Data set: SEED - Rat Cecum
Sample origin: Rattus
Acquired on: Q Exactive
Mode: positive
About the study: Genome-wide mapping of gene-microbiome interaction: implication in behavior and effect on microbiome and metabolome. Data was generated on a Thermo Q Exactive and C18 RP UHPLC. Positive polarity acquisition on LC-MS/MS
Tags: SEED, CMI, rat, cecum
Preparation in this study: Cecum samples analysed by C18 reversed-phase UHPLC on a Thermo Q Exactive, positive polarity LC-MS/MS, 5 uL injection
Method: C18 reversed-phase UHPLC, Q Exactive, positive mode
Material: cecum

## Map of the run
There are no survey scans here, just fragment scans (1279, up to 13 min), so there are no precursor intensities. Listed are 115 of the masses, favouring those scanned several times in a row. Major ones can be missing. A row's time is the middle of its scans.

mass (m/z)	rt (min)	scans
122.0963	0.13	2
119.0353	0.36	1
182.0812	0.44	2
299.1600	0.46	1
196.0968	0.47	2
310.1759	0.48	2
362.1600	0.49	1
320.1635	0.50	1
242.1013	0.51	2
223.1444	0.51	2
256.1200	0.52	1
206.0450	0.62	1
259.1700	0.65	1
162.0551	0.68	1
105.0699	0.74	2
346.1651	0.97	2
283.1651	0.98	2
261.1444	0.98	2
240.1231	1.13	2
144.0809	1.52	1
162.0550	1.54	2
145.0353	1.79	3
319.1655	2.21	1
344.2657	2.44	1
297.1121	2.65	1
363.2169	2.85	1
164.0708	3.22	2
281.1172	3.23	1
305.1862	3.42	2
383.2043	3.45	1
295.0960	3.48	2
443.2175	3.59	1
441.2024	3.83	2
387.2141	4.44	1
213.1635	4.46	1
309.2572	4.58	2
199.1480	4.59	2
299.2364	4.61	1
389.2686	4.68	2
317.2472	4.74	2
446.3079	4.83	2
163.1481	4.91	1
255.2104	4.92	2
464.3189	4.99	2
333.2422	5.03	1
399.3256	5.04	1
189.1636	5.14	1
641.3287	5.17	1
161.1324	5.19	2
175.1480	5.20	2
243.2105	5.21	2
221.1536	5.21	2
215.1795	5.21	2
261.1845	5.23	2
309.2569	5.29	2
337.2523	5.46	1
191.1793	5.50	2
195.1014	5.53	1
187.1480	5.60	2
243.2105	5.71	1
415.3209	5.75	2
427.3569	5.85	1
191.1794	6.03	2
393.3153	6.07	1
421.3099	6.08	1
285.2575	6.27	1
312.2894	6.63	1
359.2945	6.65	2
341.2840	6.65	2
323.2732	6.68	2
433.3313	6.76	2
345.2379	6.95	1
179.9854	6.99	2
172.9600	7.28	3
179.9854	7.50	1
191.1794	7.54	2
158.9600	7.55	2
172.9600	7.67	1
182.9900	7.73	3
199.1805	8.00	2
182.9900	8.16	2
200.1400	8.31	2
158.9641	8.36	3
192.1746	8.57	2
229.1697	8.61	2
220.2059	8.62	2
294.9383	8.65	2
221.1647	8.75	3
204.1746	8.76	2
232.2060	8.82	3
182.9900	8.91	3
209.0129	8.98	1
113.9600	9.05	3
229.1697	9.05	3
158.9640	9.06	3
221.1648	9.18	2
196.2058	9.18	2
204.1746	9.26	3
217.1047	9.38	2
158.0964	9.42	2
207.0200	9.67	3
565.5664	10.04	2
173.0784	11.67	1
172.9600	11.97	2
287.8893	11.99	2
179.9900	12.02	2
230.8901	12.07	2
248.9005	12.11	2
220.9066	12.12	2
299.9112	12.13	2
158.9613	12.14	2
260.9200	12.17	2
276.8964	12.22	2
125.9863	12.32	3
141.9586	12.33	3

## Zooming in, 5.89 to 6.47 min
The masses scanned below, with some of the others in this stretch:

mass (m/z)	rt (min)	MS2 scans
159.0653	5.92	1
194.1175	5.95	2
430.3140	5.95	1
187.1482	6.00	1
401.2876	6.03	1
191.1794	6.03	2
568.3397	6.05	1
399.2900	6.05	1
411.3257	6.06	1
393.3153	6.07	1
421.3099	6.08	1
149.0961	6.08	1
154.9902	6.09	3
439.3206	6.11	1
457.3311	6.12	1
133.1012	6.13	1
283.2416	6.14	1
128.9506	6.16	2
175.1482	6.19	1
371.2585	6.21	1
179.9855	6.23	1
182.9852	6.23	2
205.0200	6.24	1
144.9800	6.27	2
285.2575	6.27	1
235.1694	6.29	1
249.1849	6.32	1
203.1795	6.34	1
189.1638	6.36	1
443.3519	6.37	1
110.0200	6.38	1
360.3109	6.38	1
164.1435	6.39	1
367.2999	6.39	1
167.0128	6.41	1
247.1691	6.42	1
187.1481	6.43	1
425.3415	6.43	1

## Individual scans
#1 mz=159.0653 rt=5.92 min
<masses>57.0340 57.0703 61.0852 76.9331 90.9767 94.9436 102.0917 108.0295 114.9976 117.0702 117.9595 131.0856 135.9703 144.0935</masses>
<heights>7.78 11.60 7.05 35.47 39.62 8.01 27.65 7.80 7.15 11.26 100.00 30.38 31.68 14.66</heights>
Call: Reads as inorganic or metal-containing ion. This scan alone may not settle the call. Confidence 0.78.

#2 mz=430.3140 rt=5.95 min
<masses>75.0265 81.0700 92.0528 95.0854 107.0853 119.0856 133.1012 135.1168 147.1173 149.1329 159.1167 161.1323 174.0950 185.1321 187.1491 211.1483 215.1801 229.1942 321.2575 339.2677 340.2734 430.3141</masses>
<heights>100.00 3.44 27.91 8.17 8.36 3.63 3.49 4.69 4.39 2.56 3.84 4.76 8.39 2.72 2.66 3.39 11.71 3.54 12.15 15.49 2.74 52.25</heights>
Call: Likely formula C27H47NO3S ([M+H-2H2O]+, ion C27H44NOS+). Confidence 0.80.
Possible structures for C27H47NO3S [M+H-2H2O]+ (probability):
  0.24 CSCCNC(=O)CCC(C)C1CCC2C3C(O)CC4CC(O)CCC4(C)C3CCC12C
  0.11 CSCCNC(=O)CCC(C)C1CCC2C3CC(O)C4CC(O)CCC4(C)C3CCC12C (in silico)
  0.04 CSCCNC(=O)CCC(C)C1CCC2C3CCC4CC(O)CCC4(C)C3CC(O)C12C
  0.61 none of these
Peak formulas, by exact mass:
  75.0265 = C3H7S+
  92.0528 = C3H10NS+
  95.0854 = C7H11+
  107.0853 = C8H11+
  135.1168 = C10H15+
  147.1173 = C11H15+
  161.1323 = C12H17+
  174.0950 = C8H16NOS+
  215.1801 = C16H23+
  321.2575 = C24H33+
  339.2677 = C24H35O+ loss of C3H9NS
  430.3141 = C27H44NOS+ precursor

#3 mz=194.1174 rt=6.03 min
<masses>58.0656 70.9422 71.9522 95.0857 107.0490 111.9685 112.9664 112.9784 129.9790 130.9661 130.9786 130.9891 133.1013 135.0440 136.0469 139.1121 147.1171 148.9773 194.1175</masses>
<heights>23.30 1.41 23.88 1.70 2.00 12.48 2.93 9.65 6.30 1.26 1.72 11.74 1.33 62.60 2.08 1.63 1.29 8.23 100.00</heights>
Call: Likely formula C11H16NO2 ([M]+, ion C11H16NO2+). Confidence 0.81.
Possible structures for C11H16NO2 [M]+ (probability):
  0.48 (4-carboxyphenyl)methyl-trimethylazanium, C[N+](C)(C)Cc1ccc(C(=O)O)cc1
  0.03 (3-carboxyphenyl)methyl-trimethylazanium, C[N+](C)(C)Cc1cccc(C(=O)O)c1
  0.49 none of these
Peak formulas, by exact mass:
  58.0656 = C3H8N+ loss of C8H8O2
  135.0440 = C8H7O2+ loss of C3H9N
  194.1175 = C11H16NO2+ precursor

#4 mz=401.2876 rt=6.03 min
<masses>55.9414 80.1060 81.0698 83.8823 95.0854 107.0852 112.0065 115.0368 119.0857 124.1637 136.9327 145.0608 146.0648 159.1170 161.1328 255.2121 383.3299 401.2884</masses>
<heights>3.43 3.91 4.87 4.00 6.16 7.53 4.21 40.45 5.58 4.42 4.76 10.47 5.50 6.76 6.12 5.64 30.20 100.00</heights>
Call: Likely formula C20H42O6 ([M+Na]+, ion C20H42NaO6+). This scan alone may not settle the call. Confidence 0.80.
Peak formulas, by exact mass:
  81.0698 = C6H9+
  95.0854 = C7H11+
  107.0852 = C8H11+
  115.0368 = C3H8NaO3+
  119.0857 = C9H11+
  159.1170 = C12H15+
  161.1328 = C12H17+
  401.2884 = C20H42NaO6+ precursor

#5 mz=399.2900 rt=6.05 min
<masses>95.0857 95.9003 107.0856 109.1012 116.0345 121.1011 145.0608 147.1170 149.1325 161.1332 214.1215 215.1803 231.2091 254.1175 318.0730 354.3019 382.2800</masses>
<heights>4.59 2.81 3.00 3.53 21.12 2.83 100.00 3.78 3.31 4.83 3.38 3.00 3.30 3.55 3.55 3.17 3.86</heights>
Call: Low-mass fragments fit 145.0608 C5H9N2O3+, 116.0345 C4H6NO3+.

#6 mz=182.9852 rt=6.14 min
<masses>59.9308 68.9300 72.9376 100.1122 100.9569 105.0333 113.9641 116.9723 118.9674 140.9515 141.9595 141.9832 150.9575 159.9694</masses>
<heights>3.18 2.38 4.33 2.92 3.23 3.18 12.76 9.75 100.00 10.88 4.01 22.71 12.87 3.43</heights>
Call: Reads as inorganic or metal-containing ion. Confidence 0.80.

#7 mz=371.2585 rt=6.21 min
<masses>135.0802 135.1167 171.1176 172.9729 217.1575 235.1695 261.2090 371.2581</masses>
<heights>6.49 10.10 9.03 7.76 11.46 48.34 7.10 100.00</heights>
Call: Best ion formula, uncertain: C24H35O3+. Confidence 0.82.
Peak formulas, by exact mass:
  135.0802 = C9H11O+
  135.1167 = C10H15+
  171.1176 = C13H15+
  235.1695 = C15H23O2+ loss of C9H12O
  371.2581 = C24H35O3+ precursor

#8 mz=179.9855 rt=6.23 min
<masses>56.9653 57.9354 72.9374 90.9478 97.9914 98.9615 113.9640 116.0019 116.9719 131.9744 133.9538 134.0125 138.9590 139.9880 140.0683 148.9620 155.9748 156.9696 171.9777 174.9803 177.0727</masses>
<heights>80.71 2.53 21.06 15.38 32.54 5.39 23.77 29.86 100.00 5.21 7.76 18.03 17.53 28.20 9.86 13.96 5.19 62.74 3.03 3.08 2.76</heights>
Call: Reads as inorganic or metal-containing ion. Confidence 0.80.

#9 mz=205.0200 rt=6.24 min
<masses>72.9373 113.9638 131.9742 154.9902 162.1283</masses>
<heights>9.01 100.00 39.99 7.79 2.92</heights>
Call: Reads as inorganic or metal-containing ion. Confidence 0.80.

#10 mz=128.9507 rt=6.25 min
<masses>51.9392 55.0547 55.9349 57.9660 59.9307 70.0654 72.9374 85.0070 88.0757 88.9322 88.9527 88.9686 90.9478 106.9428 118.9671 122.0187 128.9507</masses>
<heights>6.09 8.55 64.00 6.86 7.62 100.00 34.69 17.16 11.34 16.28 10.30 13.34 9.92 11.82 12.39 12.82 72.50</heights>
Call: Reads as iron adduct ion (FeC2H3NO2+). This scan alone may not settle the call. Confidence 0.95.

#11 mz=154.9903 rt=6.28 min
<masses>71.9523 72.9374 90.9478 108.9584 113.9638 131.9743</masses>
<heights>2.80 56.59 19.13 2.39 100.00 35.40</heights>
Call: Reads as inorganic or metal-containing ion. Confidence 0.80.

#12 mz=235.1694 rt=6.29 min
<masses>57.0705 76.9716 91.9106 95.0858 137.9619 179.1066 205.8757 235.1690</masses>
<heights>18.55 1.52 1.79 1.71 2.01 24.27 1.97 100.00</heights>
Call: Likely 3,5-Ditert-butyl-4-hydroxybenzaldehyde, CC(C)(C)c1cc(C=O)cc(C(C)(C)C)c1O (C15H22O2, [M+H]+). Confidence 0.87.
Possible structures for C15H22O2 [M+H]+ (probability):
  0.87 3,5-Ditert-butyl-4-hydroxybenzaldehyde, CC(C)(C)c1cc(C=O)cc(C(C)(C)C)c1O
  0.06 3,5-Di-tert-butylsalicylaldehyde, CC(C)(C)c1cc(C=O)c(O)c(C(C)(C)C)c1
  0.07 none of these
Peak formulas, by exact mass:
  57.0705 = C4H9+ (piece *C(C)(C)C)
  95.0858 = C7H11+ loss of C8H12O2
  179.1066 = C11H15O2+ (piece *c1cc(C=O)cc(C(C)(C)C)c1O)
  235.1690 = C15H23O2+ precursor

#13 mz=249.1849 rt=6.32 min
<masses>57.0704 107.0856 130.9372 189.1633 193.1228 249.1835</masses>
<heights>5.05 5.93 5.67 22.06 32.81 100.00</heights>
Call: Likely formula C16H24O2 ([M+H]+, ion C16H25O2+). Confidence 0.86.
Possible structures for C16H24O2 [M+H]+ (probability):
  0.43 3',5'-Bis(tert-butyl)-4'-hydroxyacetophenone, CC(=O)c1cc(C(C)(C)C)c(O)c(C(C)(C)C)c1
  0.14 3-(4-heptylphenyl)propanoic acid, CCCCCCCc1ccc(CCC(=O)O)cc1
  0.43 none of these
Peak formulas, by exact mass:
  57.0704 = C4H9+ loss of C12H16O2
  107.0856 = C8H11+ loss of C8H14O2
  189.1633 = C14H21+ loss of C2H4O2
  193.1228 = C12H17O2+ loss of C4H8
  249.1835 = C16H25O2+ precursor

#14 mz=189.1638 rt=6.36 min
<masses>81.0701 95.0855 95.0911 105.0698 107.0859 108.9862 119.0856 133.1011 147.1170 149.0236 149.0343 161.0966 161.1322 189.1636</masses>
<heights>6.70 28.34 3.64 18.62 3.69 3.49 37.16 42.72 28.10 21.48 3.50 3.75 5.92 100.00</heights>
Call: Ion formula C14H21+; adduct and structure open. Confidence 1.00.
Peak formulas, by exact mass:
  81.0701 = C6H9+ loss of C8H12
  95.0855 = C7H11+ loss of C7H10
  105.0698 = C8H9+ loss of C6H12
  107.0859 = C8H11+ loss of C6H10
  119.0856 = C9H11+ loss of C5H10
  133.1011 = C10H13+ loss of C4H8
  147.1170 = C11H15+ loss of C3H6
  161.1322 = C12H17+ loss of C2H4
  189.1636 = C14H21+ precursor

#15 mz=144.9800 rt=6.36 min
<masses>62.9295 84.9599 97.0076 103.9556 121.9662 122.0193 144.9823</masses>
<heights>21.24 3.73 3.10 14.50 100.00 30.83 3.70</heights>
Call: Reads as inorganic or metal-containing ion. Confidence 0.80.

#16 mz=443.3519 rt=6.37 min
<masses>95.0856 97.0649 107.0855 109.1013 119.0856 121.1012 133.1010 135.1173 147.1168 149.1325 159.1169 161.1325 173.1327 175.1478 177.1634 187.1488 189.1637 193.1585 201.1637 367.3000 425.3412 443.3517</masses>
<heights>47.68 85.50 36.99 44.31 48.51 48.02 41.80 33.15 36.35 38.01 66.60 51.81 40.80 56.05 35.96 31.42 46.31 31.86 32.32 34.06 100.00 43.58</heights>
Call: Level 3: related to the [M+H]+ ion of 22-Hydoxy-2-hopen-1-one, CC(C)(O)C1CCC2(C)C1CCC1(C)C2CCC2C3(C)C(=O)C=CC(C)(C)C3CCC21C, with +O -CH2 (+1.9793 Da). So [M+H]+ of C29H46O3. The scaffold is a hypothesis.
Peak formulas, by exact mass:
  95.0856 = C7H11+
  97.0649 = C6H9O+
  107.0855 = C8H11+
  109.1013 = C8H13+
  119.0856 = C9H11+
  121.1012 = C9H13+
  133.1010 = C10H13+
  135.1173 = C10H15+
  147.1168 = C11H15+
  149.1325 = C11H17+
  159.1169 = C12H15+
  161.1325 = C12H17+
  173.1327 = C13H17+
  175.1478 = C13H19+
  177.1634 = C13H21+
  187.1488 = C14H19+
  189.1637 = C14H21+
  193.1585 = C13H21O+
  201.1637 = C15H21+
  367.3000 = C26H39O+ loss of C3H8O2
  425.3412 = C29H45O2+ loss of H2O
  443.3517 = C29H47O3+ precursor

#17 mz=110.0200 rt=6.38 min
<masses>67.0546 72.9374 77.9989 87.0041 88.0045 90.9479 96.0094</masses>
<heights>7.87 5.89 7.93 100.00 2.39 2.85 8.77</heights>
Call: Reads as inorganic or metal-containing ion. This scan alone may not settle the call. Confidence 0.90.

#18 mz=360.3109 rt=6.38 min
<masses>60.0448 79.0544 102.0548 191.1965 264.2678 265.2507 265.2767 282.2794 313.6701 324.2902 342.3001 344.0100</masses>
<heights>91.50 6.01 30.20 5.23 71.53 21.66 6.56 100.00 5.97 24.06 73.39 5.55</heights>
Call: Tentative: Cer 20:0;O3 (C20H41NO4, [M+H]+). Only the total of carbons and double bonds is known.
Peak formulas, by exact mass:
  60.0448 = C2H6NO+
  79.0544 = C6H7+
  102.0548 = C4H8NO2+
  264.2678 = C18H34N+
  282.2794 = C18H36NO+ loss of C2H6O3
  324.2902 = C20H38NO2+ loss of 2 H2O
  342.3001 = C20H40NO3+ loss of H2O

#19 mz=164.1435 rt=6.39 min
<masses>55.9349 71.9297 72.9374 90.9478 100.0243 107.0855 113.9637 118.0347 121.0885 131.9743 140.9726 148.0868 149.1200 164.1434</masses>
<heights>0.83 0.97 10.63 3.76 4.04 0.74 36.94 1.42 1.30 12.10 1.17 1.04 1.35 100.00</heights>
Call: Reads as inorganic or metal-containing ion. Confidence 0.80.

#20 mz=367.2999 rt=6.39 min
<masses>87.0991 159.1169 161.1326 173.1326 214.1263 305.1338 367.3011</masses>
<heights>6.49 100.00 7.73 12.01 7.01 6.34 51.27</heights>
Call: Ion formula C26H39O+; adduct and structure open. This scan alone may not settle the call. Confidence 0.96.
Peak formulas, by exact mass:
  159.1169 = C12H15+
  161.1326 = C12H17+
  173.1326 = C13H17+ loss of C13H22O
  367.3011 = C26H39O+ precursor

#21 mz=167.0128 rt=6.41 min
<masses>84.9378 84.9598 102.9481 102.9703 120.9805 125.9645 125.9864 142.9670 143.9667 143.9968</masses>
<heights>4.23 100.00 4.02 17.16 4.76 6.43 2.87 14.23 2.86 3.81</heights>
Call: Reads as inorganic or metal-containing ion. Confidence 0.80.

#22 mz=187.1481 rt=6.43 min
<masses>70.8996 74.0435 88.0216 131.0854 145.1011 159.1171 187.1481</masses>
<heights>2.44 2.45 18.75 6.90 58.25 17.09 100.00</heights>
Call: Ion formula C14H19+; adduct and structure open. Confidence 1.00.
Peak formulas, by exact mass:
  131.0854 = C10H11+ loss of C4H8
  145.1011 = C11H13+ loss of C3H6
  159.1171 = C12H15+ loss of C2H4
  187.1481 = C14H19+ precursor

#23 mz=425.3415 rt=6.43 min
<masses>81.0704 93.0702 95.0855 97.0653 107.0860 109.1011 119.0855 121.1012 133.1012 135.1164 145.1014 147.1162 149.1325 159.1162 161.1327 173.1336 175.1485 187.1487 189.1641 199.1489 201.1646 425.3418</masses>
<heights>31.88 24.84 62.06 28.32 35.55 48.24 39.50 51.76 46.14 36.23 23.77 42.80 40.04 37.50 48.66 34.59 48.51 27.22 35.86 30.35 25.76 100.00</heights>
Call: Elutes with scan 16, and the two masses fit one molecule, C29H46O3, as [M+H]+ there and [M+H-H2O]+ here. That would make the ion C29H45O2+.
Peak formulas, by exact mass:
  81.0704 = C6H9+
  93.0702 = C7H9+
  95.0855 = C7H11+
  97.0653 = C6H9O+
  107.0860 = C8H11+
  109.1011 = C8H13+
  119.0855 = C9H11+
  121.1012 = C9H13+
  133.1012 = C10H13+
  135.1164 = C10H15+
  145.1014 = C11H13+
  147.1162 = C11H15+
  149.1325 = C11H17+
  159.1162 = C12H15+
  161.1327 = C12H17+
  175.1485 = C13H19+
  187.1487 = C14H19+
  189.1641 = C14H21+
  199.1489 = C15H19+
  201.1646 = C15H21+
  425.3418 = C29H45O2+ precursor

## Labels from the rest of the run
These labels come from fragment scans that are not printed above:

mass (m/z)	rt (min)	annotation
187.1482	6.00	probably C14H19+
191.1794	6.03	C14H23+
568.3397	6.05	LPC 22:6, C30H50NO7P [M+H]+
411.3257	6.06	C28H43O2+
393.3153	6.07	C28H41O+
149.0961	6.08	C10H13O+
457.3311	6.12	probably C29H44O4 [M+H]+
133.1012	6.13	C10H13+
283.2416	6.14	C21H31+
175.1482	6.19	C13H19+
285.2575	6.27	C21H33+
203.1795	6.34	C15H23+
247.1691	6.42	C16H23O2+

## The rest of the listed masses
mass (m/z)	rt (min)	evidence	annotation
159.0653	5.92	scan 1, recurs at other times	probably an inorganic or metal-containing ion (perhaps background, or a peak's tail)
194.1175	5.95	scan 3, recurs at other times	probably C11H16NO2 [M]+ (perhaps background, or a peak's tail)
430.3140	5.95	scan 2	probably C27H47NO3S [M+H-2H2O]+
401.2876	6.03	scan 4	probably C20H42O6 [M+Na]+
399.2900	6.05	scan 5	unknown
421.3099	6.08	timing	probably [M+H-2H2O]+ of the molecule that gives 457.3311 (C29H44O4)
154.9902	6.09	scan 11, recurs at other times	probably an inorganic or metal-containing ion (perhaps background, or a peak's tail)
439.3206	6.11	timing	probably [M+H-H2O]+ of the molecule that gives 457.3311 (C29H44O4)
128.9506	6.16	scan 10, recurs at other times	probably an iron adduct ion (perhaps background, or a peak's tail)
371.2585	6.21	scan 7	tentatively C24H35O3+
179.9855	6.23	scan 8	probably an inorganic or metal-containing ion
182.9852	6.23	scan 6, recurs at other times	probably an inorganic or metal-containing ion (perhaps background, or a peak's tail)
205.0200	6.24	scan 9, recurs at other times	probably an inorganic or metal-containing ion (perhaps background, or a peak's tail)
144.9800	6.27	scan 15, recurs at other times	probably an inorganic or metal-containing ion (perhaps background, or a peak's tail)
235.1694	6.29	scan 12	likely 3,5-Ditert-butyl-4-hydroxybenzaldehyde, C15H22O2 [M+H]+, usually a lab contaminant
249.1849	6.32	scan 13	probably C16H24O2 [M+H]+
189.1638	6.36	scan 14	C14H21+
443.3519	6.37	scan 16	probably C29H46O3 [M+H]+
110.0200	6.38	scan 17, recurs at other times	probably an inorganic or metal-containing ion (perhaps background, or a peak's tail)
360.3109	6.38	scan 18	tentatively Cer 20:0;O3 or an isomer, C20H41NO4 [M+H]+
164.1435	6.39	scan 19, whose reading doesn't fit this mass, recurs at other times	unknown (perhaps background, or a peak's tail)
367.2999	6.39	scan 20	probably C26H39O+
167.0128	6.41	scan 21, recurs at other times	probably an inorganic or metal-containing ion (perhaps background, or a peak's tail)
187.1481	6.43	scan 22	C14H19+
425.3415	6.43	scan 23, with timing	probably [M+H-H2O]+ of the molecule that gives 443.3519 (C29H46O3)

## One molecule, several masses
- At 6.12 min, 3 masses probably come from one molecule, C29H44O4: 457.3311 [M+H]+, 439.3206 [M+H-H2O]+ and 421.3099 [M+H-2H2O]+.
- At 6.37 min, 2 masses probably come from one molecule, C29H46O3: 443.3519 [M+H]+ and 425.3415 [M+H-H2O]+.